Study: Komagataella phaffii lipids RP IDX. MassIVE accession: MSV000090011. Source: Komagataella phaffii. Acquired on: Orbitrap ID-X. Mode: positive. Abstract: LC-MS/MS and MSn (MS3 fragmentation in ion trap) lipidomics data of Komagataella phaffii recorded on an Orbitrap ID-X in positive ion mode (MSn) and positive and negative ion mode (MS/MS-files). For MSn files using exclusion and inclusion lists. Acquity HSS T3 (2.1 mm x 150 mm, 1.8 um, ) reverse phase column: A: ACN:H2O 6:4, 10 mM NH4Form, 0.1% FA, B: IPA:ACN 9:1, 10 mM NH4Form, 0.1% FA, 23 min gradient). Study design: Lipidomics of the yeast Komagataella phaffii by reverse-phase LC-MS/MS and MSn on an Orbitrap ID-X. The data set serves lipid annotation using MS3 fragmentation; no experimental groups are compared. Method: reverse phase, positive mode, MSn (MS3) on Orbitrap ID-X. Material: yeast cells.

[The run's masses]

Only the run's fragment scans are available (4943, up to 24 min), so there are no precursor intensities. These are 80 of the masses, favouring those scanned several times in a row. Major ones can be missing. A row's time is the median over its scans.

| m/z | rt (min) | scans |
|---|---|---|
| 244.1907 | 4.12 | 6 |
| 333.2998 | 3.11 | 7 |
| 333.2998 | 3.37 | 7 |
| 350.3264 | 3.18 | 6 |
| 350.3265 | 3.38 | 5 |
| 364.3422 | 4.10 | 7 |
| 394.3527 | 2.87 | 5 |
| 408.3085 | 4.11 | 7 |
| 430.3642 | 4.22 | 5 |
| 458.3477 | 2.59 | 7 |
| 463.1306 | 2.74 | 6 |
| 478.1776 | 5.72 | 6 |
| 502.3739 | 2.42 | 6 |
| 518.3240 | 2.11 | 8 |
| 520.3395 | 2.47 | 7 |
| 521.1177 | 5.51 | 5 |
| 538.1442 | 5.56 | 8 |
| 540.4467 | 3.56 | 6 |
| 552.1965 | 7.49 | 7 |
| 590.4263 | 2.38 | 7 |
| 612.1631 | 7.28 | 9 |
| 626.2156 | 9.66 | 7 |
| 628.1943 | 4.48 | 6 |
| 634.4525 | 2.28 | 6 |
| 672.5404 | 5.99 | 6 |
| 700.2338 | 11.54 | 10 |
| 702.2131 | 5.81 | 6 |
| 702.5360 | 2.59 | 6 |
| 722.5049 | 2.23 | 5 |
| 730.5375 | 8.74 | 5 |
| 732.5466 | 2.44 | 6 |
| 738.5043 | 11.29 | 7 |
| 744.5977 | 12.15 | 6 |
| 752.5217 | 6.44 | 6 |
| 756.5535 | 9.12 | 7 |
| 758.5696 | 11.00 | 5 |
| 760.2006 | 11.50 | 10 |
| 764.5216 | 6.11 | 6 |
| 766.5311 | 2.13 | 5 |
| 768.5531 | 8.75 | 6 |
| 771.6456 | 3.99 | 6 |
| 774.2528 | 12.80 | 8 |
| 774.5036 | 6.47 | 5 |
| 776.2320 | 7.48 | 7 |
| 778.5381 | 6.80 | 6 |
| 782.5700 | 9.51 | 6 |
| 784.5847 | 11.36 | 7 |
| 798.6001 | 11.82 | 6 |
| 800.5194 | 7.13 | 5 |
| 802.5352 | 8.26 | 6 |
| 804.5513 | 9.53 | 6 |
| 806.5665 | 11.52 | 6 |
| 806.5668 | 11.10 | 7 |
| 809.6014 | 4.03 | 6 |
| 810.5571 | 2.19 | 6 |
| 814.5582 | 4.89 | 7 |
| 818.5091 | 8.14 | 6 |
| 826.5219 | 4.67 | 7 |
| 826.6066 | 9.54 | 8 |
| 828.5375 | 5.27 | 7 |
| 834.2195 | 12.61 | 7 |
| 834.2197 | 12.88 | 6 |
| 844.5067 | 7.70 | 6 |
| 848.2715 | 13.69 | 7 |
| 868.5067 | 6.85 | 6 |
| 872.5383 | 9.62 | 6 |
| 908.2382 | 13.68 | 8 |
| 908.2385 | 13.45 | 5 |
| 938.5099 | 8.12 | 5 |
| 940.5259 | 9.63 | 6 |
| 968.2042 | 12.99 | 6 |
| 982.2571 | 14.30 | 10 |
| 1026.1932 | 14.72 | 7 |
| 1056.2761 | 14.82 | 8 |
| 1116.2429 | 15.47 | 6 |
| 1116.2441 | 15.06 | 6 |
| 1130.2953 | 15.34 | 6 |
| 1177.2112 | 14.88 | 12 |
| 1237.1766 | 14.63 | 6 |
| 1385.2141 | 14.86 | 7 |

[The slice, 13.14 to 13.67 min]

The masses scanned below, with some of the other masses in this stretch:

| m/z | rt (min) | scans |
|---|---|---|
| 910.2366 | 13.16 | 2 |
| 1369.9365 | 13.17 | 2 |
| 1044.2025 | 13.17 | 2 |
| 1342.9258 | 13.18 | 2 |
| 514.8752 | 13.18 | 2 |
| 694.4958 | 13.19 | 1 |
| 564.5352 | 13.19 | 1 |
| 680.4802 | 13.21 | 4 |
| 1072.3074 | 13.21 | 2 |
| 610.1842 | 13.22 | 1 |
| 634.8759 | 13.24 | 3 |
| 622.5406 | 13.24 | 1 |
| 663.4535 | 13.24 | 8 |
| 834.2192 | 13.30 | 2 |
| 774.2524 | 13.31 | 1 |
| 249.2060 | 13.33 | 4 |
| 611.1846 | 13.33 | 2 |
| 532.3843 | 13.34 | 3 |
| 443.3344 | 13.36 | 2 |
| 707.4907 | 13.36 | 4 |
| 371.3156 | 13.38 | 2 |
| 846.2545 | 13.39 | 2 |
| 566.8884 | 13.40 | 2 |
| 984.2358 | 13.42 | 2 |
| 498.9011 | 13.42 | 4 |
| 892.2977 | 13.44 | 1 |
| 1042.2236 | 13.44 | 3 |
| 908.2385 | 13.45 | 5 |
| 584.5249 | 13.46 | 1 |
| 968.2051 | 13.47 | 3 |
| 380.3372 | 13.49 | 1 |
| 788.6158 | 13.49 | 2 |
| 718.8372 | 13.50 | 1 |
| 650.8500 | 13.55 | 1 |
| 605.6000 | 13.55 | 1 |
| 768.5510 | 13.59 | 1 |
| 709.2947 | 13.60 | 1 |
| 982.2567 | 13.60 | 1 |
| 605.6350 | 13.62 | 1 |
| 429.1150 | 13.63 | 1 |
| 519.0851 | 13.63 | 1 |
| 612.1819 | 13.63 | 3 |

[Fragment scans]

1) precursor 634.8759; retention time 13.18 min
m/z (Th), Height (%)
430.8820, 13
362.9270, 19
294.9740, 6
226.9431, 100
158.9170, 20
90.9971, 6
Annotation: Likely salt cluster ion.

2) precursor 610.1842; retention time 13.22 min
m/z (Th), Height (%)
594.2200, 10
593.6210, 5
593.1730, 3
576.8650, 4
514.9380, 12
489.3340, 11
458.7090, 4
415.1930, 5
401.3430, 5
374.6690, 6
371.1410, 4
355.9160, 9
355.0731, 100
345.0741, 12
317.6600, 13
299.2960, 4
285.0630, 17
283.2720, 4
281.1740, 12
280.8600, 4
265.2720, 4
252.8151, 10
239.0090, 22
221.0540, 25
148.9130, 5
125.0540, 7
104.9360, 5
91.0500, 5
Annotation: Likely siloxane background ion. This scan alone may not settle the call.

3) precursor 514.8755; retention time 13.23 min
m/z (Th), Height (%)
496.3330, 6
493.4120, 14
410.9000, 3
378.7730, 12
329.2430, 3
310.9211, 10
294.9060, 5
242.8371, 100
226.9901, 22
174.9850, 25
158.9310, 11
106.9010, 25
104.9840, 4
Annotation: Likely inorganic or metal-containing ion.

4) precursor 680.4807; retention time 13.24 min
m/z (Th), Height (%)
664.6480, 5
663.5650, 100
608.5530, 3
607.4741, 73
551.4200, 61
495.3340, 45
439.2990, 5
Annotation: Ion formula probably C42H67NO4P+. Another ion of the same compound would help confirm this.

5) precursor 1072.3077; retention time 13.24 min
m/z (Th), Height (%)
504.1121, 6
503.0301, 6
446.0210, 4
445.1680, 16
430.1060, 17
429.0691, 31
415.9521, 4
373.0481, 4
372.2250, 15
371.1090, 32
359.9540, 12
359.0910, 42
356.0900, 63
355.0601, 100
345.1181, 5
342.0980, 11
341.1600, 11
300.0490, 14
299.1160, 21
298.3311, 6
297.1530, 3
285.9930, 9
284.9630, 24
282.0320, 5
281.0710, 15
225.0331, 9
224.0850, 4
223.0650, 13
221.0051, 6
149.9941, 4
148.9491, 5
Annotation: Likely siloxane background ion. This scan alone may not settle the call.

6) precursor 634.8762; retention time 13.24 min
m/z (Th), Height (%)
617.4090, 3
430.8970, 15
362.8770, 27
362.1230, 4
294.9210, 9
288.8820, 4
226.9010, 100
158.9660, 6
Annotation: Likely salt cluster ion.

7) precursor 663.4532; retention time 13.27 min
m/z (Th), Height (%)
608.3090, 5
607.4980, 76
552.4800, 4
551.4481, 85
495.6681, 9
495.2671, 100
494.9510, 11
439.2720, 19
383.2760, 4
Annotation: Ion formula C42H64O4P+; adduct and structure open. This scan alone may not settle the call.

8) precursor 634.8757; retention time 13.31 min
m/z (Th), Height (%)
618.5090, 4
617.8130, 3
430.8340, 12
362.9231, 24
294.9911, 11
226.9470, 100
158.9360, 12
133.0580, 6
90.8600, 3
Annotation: Likely salt cluster ion.

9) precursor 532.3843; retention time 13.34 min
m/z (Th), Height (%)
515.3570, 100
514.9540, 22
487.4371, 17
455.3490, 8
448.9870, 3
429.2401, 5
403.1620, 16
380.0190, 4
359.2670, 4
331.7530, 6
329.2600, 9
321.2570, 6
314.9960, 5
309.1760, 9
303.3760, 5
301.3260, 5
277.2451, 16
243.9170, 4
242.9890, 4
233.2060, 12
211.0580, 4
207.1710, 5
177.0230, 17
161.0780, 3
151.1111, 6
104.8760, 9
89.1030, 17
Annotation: Neutral losses: NH3 to 515.3570. Small ions: 151.1111 C10H15O+.

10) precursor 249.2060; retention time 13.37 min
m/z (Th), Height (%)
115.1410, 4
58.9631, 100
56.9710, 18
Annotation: Ion formula C13H29O4+; adduct and structure open. This scan alone may not settle the call. Much of the strong signal is not assigned to this ion.

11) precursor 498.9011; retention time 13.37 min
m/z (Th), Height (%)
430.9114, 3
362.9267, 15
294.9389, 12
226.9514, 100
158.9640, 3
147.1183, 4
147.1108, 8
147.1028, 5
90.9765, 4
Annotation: Likely salt cluster ion.

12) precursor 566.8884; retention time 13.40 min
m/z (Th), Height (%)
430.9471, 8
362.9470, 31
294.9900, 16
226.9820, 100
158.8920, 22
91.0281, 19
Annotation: Likely salt cluster ion.

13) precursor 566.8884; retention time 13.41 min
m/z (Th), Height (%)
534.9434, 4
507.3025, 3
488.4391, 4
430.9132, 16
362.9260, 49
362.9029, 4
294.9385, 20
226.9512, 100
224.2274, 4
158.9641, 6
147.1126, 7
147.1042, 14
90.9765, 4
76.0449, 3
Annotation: Likely salt cluster ion.

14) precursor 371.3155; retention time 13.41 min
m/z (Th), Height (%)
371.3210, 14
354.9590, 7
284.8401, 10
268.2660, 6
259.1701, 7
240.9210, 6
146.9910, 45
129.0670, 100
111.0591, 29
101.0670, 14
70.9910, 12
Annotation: Ion formula C22H43O4+; adduct and structure open. This scan alone may not settle the call. Much of the strong signal is not assigned to this ion.

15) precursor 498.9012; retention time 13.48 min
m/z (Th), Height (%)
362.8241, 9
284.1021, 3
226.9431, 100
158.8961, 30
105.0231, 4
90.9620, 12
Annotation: Likely salt cluster ion.

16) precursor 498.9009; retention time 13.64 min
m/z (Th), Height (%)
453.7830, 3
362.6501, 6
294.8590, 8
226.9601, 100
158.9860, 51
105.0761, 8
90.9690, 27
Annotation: Likely salt cluster ion.

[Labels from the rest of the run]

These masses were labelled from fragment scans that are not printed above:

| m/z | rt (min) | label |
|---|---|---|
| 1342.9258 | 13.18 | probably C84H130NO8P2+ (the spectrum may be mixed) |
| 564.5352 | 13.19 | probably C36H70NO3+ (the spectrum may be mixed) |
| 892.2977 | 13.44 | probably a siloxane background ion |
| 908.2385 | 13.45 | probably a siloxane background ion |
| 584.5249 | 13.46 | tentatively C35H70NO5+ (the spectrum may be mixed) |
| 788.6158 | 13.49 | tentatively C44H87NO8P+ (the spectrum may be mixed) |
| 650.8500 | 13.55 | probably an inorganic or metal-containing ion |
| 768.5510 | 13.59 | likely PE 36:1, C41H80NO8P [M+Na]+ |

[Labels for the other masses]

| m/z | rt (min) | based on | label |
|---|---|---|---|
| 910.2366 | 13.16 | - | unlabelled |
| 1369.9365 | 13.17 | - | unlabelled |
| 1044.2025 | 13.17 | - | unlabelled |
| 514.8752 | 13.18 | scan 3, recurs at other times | probably an inorganic or metal-containing ion (perhaps background, or a peak's tail) |
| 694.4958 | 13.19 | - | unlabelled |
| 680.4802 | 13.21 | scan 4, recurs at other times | tentatively C42H67NO4P+ (perhaps background, or a peak's tail) |
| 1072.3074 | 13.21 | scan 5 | probably a siloxane background ion |
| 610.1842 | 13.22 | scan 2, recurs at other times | probably a siloxane background ion (perhaps background, or a peak's tail) |
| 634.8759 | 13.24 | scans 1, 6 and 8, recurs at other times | probably a salt cluster ion (perhaps background, or a peak's tail) |
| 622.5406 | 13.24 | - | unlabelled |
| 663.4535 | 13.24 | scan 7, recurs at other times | probably C42H64O4P+ (perhaps background, or a peak's tail) |
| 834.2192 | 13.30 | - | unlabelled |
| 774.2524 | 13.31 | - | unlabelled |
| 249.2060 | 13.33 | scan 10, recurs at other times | probably C13H29O4+ (the spectrum may be mixed) (perhaps background, or a peak's tail) |
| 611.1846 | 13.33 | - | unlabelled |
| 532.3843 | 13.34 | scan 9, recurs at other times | unlabelled (perhaps background, or a peak's tail) |
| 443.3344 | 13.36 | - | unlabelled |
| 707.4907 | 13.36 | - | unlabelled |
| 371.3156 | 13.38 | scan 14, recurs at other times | probably C22H43O4+ (the spectrum may be mixed) (perhaps background, or a peak's tail) |
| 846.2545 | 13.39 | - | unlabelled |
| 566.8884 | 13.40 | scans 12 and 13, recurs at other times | probably a salt cluster ion (perhaps background, or a peak's tail) |
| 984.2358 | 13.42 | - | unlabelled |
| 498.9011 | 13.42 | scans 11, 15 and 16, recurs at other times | probably a salt cluster ion (perhaps background, or a peak's tail) |
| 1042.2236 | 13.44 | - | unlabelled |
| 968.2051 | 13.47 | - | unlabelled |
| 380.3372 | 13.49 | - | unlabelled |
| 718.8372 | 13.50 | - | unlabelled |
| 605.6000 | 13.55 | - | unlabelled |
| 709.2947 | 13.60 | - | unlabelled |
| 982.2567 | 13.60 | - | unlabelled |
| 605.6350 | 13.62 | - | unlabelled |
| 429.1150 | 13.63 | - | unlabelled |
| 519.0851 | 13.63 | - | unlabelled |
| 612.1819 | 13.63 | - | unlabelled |